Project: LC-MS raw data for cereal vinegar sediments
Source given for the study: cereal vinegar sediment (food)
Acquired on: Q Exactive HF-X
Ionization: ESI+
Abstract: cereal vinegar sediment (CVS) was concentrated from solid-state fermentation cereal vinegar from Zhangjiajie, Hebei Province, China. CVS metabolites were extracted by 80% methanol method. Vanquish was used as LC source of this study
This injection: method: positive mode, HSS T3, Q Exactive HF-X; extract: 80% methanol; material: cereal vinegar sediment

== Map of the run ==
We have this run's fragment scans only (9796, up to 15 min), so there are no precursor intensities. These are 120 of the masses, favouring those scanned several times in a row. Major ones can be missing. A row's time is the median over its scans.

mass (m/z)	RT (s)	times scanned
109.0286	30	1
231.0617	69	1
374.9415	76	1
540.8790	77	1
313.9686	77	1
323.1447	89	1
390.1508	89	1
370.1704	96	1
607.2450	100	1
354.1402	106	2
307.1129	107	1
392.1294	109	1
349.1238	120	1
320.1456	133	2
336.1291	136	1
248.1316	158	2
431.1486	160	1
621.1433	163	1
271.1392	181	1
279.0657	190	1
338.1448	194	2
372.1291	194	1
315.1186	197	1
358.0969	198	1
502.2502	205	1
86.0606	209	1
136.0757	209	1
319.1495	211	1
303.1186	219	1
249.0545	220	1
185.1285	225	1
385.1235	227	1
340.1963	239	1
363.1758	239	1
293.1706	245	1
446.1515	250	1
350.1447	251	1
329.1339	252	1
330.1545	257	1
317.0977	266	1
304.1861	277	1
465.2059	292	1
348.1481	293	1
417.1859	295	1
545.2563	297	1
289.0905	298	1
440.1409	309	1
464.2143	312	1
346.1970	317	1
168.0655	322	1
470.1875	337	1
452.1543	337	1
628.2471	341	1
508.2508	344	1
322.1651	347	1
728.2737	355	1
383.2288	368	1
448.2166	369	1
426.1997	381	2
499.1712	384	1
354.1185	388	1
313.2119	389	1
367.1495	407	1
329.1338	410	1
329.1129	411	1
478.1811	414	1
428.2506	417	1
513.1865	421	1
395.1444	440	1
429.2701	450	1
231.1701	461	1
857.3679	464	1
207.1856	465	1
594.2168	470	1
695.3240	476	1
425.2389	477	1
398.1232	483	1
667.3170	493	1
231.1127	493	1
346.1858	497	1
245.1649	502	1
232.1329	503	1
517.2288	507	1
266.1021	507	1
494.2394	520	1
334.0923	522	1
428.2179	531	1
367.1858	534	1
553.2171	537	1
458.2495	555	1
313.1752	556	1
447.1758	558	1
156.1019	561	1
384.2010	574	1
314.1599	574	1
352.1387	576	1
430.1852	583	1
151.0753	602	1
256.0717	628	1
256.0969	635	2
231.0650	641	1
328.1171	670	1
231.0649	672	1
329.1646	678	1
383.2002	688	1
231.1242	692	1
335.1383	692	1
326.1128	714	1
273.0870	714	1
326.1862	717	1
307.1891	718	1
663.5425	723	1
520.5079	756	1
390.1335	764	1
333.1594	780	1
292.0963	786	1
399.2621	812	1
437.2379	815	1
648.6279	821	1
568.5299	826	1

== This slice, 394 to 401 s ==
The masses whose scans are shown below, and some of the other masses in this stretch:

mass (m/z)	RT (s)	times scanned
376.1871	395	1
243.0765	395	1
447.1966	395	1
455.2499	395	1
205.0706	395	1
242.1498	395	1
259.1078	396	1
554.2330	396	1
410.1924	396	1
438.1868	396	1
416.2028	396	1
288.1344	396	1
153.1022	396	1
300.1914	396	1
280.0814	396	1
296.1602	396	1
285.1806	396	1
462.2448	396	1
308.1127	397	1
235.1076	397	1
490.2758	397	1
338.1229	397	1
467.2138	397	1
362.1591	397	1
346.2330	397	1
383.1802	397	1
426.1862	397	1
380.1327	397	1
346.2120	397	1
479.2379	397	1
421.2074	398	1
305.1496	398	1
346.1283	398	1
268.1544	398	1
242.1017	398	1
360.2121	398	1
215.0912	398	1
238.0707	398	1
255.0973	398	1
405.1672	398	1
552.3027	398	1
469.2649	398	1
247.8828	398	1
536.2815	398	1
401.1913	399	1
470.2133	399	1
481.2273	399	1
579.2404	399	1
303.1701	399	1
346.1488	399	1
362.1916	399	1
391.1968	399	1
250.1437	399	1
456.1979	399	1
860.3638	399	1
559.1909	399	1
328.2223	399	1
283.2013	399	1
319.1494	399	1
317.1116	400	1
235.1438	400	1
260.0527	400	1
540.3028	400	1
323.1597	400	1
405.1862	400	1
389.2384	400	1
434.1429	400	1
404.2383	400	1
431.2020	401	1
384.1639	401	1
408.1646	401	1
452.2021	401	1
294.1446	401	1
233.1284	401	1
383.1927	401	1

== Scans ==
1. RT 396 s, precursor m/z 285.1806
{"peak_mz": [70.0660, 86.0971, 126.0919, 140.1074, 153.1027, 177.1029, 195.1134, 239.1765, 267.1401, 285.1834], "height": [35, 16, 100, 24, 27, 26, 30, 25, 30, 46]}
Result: C14H25N2O4+; most likely C14H24N2O4 as [M+H]+. No structure assigned.
Peak assignments:
  70.0660 C4H8N+
  86.0971 C5H12N+
  126.0919 C7H12NO+
  140.1074 C8H14NO+
  153.1027 C8H13N2O+
  195.1134 C10H15N2O2+ (C4H10O2 lost)
  239.1765 C13H23N2O2+ (CH2O2 lost)
  285.1834 C14H25N2O4+ precursor

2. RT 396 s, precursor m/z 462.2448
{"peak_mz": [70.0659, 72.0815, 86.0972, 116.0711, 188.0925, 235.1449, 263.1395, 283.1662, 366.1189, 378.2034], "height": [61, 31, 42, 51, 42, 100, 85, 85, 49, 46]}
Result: C20H36N3O9+; most likely C20H35N3O9 as [M+H]+. No structure assigned.
Peak assignments:
  70.0659 C4H8N+
  72.0815 C4H10N+
  86.0972 C5H12N+
  116.0711 C5H10NO2+
  188.0925 C8H14NO4+
  235.1449 C13H19N2O2+
  283.1662 C14H23N2O4+
  378.2034 C19H28N3O5+

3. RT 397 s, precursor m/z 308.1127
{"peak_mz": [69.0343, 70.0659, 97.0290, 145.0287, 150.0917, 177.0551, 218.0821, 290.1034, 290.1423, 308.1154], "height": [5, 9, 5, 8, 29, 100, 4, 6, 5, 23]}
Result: Composition C15H18NO6+; not identified further.
Peak assignments:
  69.0343 C4H5O+
  70.0659 C4H8N+
  97.0290 C5H5O2+
  145.0287 C9H5O2+
  150.0917 C9H12NO+
  177.0551 C10H9O3+
  218.0821 C12H12NO3+ (C3H6O3 lost)
  290.1034 C15H16NO5+ (H2O lost)
  308.1154 C15H18NO6+ precursor

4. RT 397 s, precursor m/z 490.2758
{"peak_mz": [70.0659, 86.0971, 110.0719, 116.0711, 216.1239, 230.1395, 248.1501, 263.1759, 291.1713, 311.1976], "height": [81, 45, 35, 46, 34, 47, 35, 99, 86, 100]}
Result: Tentative formulas, best first: C22H40N3O9+ 0.26. Small ions: 116.0711 C5H10NO2+, 110.0719 C5H8N3+, 86.0971 C5H12N+, 70.0659 C4H8N+.

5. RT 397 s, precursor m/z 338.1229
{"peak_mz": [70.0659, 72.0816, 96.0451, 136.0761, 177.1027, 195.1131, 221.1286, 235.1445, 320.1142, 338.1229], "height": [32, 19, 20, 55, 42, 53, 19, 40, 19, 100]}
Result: Losses from the precursor: H2O to 320.1142. Small ions: 136.0761 C8H10NO+, 96.0451 C5H6NO+, 72.0816 C4H10N+, 70.0659 C4H8N+.

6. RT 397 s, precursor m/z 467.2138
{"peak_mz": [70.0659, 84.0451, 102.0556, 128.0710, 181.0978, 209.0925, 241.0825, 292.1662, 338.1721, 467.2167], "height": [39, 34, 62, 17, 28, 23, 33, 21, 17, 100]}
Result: Tentative formulas, best first: C21H31N4O8+ 0.41. Losses from the precursor: C5H7NO3 to 338.1721. Small ions: 128.0710 C6H10NO2+, 102.0556 C4H8NO2+, 84.0451 C4H6NO+, 70.0659 C4H8N+.

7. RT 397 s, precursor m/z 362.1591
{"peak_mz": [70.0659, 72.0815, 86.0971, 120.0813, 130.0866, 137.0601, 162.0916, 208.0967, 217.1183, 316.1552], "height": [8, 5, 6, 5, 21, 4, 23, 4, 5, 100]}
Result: Ion formula probably C19H24NO6+.
Peak assignments:
  70.0659 C4H8N+
  72.0815 C4H10N+
  86.0971 C5H12N+
  120.0813 C8H10N+
  130.0866 C6H12NO2+
  137.0601 C8H9O2+
  162.0916 C10H12NO+
  316.1552 C18H22NO4+ (CH2O2 lost)

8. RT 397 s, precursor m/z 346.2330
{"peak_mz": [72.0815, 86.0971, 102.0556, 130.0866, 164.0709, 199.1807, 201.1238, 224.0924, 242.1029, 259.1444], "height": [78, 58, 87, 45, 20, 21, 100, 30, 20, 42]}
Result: C16H32N3O5+; most likely C16H31N3O5 as [M+H]+. No structure assigned.
Peak assignments:
  72.0815 C4H10N+
  86.0971 C5H12N+
  102.0556 C4H8NO2+
  130.0866 C6H12NO2+
  164.0709 C9H10NO2+
  199.1807 C11H23N2O+
  201.1238 C9H17N2O3+

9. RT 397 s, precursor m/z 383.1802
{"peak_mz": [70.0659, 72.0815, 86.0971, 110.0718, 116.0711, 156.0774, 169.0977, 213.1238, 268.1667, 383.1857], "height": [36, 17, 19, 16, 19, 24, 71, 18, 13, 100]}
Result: Small ions: 169.0977 C8H13N2O2+, 156.0774 C6H10N3O2+, 116.0711 C5H10NO2+, 110.0718 C5H8N3+, 86.0971 C5H12N+, 72.0815 C4H10N+, 70.0659 C4H8N+.

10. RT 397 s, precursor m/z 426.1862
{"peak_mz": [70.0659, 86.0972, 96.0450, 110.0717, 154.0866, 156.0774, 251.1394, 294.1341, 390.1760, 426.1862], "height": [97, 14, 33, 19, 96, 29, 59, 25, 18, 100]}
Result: Tentative formulas, best first: C19H28N3O8+ 0.31. Small ions: 156.0774 C6H10N3O2+, 154.0866 C8H12NO2+, 110.0717 C5H8N3+, 96.0450 C5H6NO+, 86.0972 C5H12N+, 70.0659 C4H8N+.

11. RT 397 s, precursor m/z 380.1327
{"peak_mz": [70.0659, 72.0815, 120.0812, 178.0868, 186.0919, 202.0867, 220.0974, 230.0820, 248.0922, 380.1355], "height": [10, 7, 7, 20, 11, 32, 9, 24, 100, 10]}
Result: Ion formula probably C18H22NO8+.
Peak assignments:
  70.0659 C4H8N+
  72.0815 C4H10N+
  120.0812 C8H10N+
  178.0868 C10H12NO2+
  186.0919 C12H12NO+
  202.0867 C12H12NO2+
  220.0974 C12H14NO3+
  230.0820 C13H12NO3+
  248.0922 C13H14NO4+
  380.1355 C18H22NO8+ precursor

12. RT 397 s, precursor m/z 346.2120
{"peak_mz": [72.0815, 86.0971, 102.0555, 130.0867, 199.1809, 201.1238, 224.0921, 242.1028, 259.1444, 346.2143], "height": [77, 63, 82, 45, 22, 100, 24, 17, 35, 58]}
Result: Best formula C19H27N3O3 as [M+H]+; not identified further.
Peak assignments:
  72.0815 C4H10N+
  86.0971 C5H12N+
  102.0555 C4H8NO2+
  130.0867 C6H12NO2+
  199.1809 C11H23N2O+
  201.1238 C9H17N2O3+
  259.1444 C15H19N2O2+ (C4H9NO lost)
  346.2143 C19H28N3O3+ precursor

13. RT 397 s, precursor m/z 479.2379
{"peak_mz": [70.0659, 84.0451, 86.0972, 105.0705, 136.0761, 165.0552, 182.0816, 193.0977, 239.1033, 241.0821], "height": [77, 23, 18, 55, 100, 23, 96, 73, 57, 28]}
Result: Tentative formulas, best first: C24H35N2O8+ 0.33. Small ions: 136.0761 C8H10NO+, 105.0705 C8H9+, 86.0972 C5H12N+, 84.0451 C4H6NO+, 70.0659 C4H8N+.

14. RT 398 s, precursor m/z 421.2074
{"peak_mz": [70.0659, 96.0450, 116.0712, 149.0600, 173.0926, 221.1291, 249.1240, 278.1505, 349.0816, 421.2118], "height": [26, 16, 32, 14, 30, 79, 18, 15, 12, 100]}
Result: Tentative formulas, best first: C20H29N4O6+ 0.14. Small ions: 173.0926 C7H13N2O3+, 116.0712 C5H10NO2+, 96.0450 C5H6NO+, 70.0659 C4H8N+.

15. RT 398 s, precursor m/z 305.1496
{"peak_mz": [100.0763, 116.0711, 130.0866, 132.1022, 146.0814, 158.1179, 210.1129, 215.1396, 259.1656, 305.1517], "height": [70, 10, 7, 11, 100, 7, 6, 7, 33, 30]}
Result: Ion formula probably C16H21N2O4+.
Peak assignments:
  100.0763 C5H10NO+
  116.0711 C5H10NO2+
  130.0866 C6H12NO2+
  132.1022 C6H14NO2+
  146.0814 C6H12NO3+
  158.1179 C8H16NO2+
  210.1129 C11H16NO3+ (C5H5NO lost)
  305.1517 C16H21N2O4+ precursor

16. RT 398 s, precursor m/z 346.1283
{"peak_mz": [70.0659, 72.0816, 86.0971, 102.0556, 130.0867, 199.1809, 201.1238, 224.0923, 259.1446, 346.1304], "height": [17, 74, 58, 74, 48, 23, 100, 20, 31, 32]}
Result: Small ions: 130.0867 C6H12NO2+, 102.0556 C4H8NO2+, 86.0971 C5H12N+, 72.0816 C4H10N+, 70.0659 C4H8N+.

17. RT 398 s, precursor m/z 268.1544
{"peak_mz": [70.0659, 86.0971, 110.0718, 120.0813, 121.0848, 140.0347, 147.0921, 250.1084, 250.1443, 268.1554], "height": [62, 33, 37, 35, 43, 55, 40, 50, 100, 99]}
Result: Ion formula probably C14H22NO4+.
Peak assignments:
  70.0659 C4H8N+
  86.0971 C5H12N+
  120.0813 C8H10N+
  140.0347 C6H6NO3+
  250.1443 C14H20NO3+ (H2O lost)
  268.1554 C14H22NO4+ precursor

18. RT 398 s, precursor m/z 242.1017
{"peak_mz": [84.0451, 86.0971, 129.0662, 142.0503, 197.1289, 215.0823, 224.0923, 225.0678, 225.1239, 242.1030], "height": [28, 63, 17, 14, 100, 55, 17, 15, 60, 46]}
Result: Ion formula probably C11H16NO5+. This scan alone may not settle the call. Much of the strong signal is not assigned to this ion.

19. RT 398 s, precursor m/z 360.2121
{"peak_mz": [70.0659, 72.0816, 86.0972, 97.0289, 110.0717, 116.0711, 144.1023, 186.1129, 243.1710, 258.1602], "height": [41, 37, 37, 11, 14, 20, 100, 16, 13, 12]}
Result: C16H30N3O6+; most likely C16H29N3O6 as [M+H]+. No structure assigned. This scan alone may not settle the call.
Chance of each structure for C16H29N3O6 [M+H]+:
  0.05 Leu-Val-Glu, CC(C)CC(N)C(=O)NC(C(=O)NC(CCC(=O)O)C(=O)O)C(C)C
  0.04 Ile-Ile-Asp, CCC(C)C(N)C(=O)NC(C(=O)NC(CC(=O)O)C(=O)O)C(C)CC
  0.04 Leu-Leu-Asp, CC(C)CC(N)C(=O)NC(CC(C)C)C(=O)NC(CC(=O)O)C(=O)O
  0.03 Leu-Ile-Asp, CCC(C)C(NC(=O)C(N)CC(C)C)C(=O)NC(CC(=O)O)C(=O)O
  0.84 something else
Peak assignments:
  70.0659 C4H8N+
  72.0816 C4H10N+
  86.0972 C5H12N+
  97.0289 C5H5O2+
  110.0717 C5H8N3+
  116.0711 C5H10NO2+
  144.1023 C7H14NO2+
  186.1129 C9H16NO3+
  243.1710 C12H23N2O3+

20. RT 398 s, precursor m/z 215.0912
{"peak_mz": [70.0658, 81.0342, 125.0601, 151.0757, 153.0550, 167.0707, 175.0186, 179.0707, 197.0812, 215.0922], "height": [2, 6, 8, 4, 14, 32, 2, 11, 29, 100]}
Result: C10H15O5+; most likely C10H14O5 as [M+H]+. No structure assigned.
Peak assignments:
  81.0342 C5H5O+
  125.0601 C7H9O2+ (C3H6O3 lost)
  151.0757 C9H11O2+ (CH2O2 + H2O lost)
  153.0550 C8H9O3+ (C2H6O2 lost)
  167.0707 C9H11O3+ (CH4O2 lost)
  179.0707 C10H11O3+ (2 H2O lost)
  197.0812 C10H13O4+ (H2O lost)
  215.0922 C10H15O5+ precursor

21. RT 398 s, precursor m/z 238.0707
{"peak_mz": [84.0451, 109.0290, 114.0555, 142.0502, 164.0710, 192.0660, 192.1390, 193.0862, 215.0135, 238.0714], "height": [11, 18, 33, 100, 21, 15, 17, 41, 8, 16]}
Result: Composition C11H12NO5+; not identified further. Class: Carboxylic acids and derivatives. May be an in-source fragment.
Peak assignments:
  84.0451 C4H6NO+
  109.0290 C6H5O2+
  114.0555 C5H8NO2+
  142.0502 C6H8NO3+ (C5H4O2 lost)
  164.0710 C9H10NO2+ (C2H2O3 lost)
  192.0660 C10H10NO3+ (CH2O2 lost)
  238.0714 C11H12NO5+ precursor

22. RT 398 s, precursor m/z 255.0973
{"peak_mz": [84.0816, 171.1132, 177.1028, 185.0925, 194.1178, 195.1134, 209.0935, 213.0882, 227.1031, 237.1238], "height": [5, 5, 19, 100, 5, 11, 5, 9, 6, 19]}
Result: Composition C11H15N2O5+; not identified further. This ion alone may not settle the call.
Peak assignments:
  84.0816 C5H10N+
  171.1132 C8H15N2O2+ (C3O3 lost)
  177.1028 C10H13N2O+ (CH2O4 lost)
  185.0925 C8H13N2O3+ (C3H2O2 lost)
  209.0935 C10H13N2O3+ (CH2O2 lost)
  213.0882 C9H13N2O4+ (C2H2O lost)
  227.1031 C10H15N2O4+ (CO lost)

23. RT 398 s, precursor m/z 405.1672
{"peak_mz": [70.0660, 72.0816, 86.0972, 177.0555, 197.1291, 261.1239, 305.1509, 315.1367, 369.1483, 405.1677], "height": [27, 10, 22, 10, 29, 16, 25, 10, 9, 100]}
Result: Losses from the precursor: 2 H2O to 369.1483. Small ions: 86.0972 C5H12N+, 72.0816 C4H10N+, 70.0660 C4H8N+.

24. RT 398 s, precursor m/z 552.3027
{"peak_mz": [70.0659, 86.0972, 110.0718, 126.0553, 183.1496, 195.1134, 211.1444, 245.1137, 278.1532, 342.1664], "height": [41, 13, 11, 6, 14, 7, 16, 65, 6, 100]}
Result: C26H42N5O8+; most likely C26H41N5O8 as [M+H]+. No structure assigned. Class: Polypeptides.
Peak assignments:
  70.0659 C4H8N+
  86.0972 C5H12N+
  110.0718 C5H8N3+
  126.0553 C6H8NO2+
  183.1496 C10H19N2O+
  195.1134 C10H15N2O2+
  211.1444 C11H19N2O2+
  245.1137 C10H17N2O5+
  342.1664 C15H24N3O6+

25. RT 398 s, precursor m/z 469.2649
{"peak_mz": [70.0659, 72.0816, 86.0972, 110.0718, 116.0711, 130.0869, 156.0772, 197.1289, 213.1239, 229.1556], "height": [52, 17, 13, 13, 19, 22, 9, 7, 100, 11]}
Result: C22H37N4O7+; most likely C22H36N4O7 as [M+H]+. No structure assigned. Class: Polypeptides.
Peak assignments:
  70.0659 C4H8N+
  72.0816 C4H10N+
  86.0972 C5H12N+
  110.0718 C5H8N3+
  116.0711 C5H10NO2+
  130.0869 C6H12NO2+
  156.0772 C6H10N3O2+
  197.1289 C10H17N2O2+
  213.1239 C10H17N2O3+
  229.1556 C11H21N2O3+

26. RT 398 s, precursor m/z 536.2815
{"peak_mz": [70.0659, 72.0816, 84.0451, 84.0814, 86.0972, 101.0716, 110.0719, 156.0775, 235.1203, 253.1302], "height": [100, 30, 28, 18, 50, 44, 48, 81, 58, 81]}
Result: Small ions: 156.0775 C6H10N3O2+, 110.0719 C5H8N3+, 101.0716 C4H9N2O+, 86.0972 C5H12N+, 84.0814 C5H10N+, 84.0451 C4H6NO+, 72.0816 C4H10N+, 70.0659 C4H8N+.

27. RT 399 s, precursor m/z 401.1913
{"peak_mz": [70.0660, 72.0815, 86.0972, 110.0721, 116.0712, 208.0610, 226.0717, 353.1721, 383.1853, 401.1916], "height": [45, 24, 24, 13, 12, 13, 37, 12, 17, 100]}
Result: Tentative formulas, best first: C18H29N2O8+ 0.39. Small ions: 116.0712 C5H10NO2+, 110.0721 C5H8N3+, 86.0972 C5H12N+, 72.0815 C4H10N+, 70.0660 C4H8N+.

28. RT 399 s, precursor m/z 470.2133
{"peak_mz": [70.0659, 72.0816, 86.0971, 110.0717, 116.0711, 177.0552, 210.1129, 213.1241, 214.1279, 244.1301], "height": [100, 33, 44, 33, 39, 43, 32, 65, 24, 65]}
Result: Tentative formulas, best first: C21H32N3O9+ 0.46. Small ions: 116.0711 C5H10NO2+, 110.0717 C5H8N3+, 86.0971 C5H12N+, 72.0816 C4H10N+, 70.0659 C4H8N+.

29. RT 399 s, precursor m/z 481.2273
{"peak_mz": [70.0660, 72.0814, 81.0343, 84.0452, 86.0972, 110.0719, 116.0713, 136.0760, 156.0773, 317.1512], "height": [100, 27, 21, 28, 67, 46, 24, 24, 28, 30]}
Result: Small ions: 156.0773 C6H10N3O2+, 136.0760 C8H10NO+, 116.0713 C5H10NO2+, 110.0719 C5H8N3+, 86.0972 C5H12N+, 84.0452 C4H6NO+, 81.0343 C5H5O+, 72.0814 C4H10N+, 70.0660 C4H8N+.

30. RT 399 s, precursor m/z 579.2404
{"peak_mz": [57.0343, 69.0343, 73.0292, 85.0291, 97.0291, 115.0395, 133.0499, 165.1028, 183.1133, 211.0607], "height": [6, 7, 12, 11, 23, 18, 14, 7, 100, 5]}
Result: Tentative formulas, best first: C24H39N2O14+ 0.30. Small ions: 165.1028 C9H13N2O+, 115.0395 C5H7O3+, 97.0291 C5H5O2+, 85.0291 C4H5O2+, 73.0292 C3H5O2+, 69.0343 C4H5O+, 57.0343 C3H5O+.

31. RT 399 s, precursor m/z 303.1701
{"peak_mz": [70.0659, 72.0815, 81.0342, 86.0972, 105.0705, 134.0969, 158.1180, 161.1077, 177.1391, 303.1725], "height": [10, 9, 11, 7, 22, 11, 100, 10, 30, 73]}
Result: Ion formula probably C17H23N2O3+.
Peak assignments:
  70.0659 C4H8N+
  72.0815 C4H10N+
  81.0342 C5H5O+
  86.0972 C5H12N+
  105.0705 C8H9+
  134.0969 C9H12N+
  158.1180 C8H16NO2+
  161.1077 C10H13N2+
  177.1391 C11H17N2+
  303.1725 C17H23N2O3+ precursor

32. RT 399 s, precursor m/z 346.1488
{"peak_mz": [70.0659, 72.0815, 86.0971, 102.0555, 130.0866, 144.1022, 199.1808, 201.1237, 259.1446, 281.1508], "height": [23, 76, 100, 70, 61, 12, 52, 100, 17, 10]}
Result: Ion formula probably C15H24NO8+.
Peak assignments:
  70.0659 C4H8N+
  72.0815 C4H10N+
  86.0971 C5H12N+
  102.0555 C4H8NO2+
  130.0866 C6H12NO2+
  144.1022 C7H14NO2+

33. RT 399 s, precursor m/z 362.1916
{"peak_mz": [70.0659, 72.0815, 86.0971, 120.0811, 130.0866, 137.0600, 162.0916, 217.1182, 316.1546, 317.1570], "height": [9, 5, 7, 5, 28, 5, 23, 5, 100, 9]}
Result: Ion formula probably C15H28N3O7+. This scan alone may not settle the call.

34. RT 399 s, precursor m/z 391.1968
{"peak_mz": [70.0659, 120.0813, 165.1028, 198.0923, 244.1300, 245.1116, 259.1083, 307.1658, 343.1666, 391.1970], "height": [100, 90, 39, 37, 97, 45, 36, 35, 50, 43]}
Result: Ion formula probably C19H27N4O5+. This ion alone may not settle the call.
Peak assignments:
  70.0659 C4H8N+
  120.0813 C8H10N+
  165.1028 C9H13N2O+
  198.0923 C13H12NO+
  244.1300 C10H18N3O4+
  259.1083 C14H15N2O3+
  307.1658 C16H23N2O4+ (C3H4N2O lost)
  391.1970 C19H27N4O5+ precursor

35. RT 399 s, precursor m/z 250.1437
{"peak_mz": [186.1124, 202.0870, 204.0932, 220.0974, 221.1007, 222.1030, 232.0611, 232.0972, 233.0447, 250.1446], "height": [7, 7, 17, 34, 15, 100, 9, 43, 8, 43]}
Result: Ion formula probably C14H20NO3+. This ion alone may not settle the call.

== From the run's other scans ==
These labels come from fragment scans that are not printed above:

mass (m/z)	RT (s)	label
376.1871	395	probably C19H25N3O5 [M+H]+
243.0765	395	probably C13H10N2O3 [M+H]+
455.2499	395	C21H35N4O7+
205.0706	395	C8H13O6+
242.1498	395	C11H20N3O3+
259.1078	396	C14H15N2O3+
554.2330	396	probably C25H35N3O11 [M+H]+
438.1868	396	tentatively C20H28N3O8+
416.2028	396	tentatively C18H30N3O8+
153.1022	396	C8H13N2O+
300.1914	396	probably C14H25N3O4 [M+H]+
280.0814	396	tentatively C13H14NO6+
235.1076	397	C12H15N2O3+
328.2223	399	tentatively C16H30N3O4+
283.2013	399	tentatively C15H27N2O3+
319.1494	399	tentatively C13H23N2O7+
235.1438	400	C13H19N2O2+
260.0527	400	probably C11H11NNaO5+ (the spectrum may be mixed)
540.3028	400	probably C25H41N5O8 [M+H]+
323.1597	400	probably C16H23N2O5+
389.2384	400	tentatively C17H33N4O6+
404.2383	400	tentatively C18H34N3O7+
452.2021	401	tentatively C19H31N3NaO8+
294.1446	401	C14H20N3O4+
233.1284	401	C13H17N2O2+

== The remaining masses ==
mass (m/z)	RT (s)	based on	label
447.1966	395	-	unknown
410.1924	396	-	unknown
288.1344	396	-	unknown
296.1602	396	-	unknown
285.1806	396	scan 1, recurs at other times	probably C14H24N2O4 [M+H]+ (perhaps background, or a peak's tail)
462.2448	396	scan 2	probably C20H35N3O9 [M+H]+
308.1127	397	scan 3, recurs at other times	C15H18NO6+ (perhaps background, or a peak's tail)
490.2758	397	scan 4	unknown
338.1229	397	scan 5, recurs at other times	unknown (perhaps background, or a peak's tail)
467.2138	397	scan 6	unknown
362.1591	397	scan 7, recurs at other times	tentatively C19H24NO6+ (perhaps background, or a peak's tail)
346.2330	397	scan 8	probably C16H31N3O5 [M+H]+
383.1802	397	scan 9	unknown
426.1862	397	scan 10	unknown
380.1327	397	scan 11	tentatively C18H22NO8+
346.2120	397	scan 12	probably C19H27N3O3 [M+H]+
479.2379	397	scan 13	unknown
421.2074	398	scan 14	unknown
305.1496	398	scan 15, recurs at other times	tentatively C16H21N2O4+ (perhaps background, or a peak's tail)
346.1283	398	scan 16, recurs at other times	unknown (perhaps background, or a peak's tail)
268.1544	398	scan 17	tentatively C14H22NO4+
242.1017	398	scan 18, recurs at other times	tentatively C11H16NO5+ (the spectrum may be mixed) (perhaps background, or a peak's tail)
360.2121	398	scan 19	probably C16H29N3O6 [M+H]+
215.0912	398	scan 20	probably C10H14O5 [M+H]+
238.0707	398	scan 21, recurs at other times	C11H12NO5+ (perhaps background, or a peak's tail)
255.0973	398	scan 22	probably C11H15N2O5+
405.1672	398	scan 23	unknown
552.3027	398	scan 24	probably C26H41N5O8 [M+H]+
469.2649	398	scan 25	probably C22H36N4O7 [M+H]+
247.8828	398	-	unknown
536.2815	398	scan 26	unknown
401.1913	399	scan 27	unknown
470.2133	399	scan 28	unknown
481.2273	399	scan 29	unknown
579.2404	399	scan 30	unknown
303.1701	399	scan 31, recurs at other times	tentatively C17H23N2O3+ (perhaps background, or a peak's tail)
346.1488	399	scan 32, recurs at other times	tentatively C15H24NO8+ (perhaps background, or a peak's tail)
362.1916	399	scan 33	tentatively C15H28N3O7+
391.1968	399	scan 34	tentatively C19H27N4O5+
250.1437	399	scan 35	tentatively C14H20NO3+
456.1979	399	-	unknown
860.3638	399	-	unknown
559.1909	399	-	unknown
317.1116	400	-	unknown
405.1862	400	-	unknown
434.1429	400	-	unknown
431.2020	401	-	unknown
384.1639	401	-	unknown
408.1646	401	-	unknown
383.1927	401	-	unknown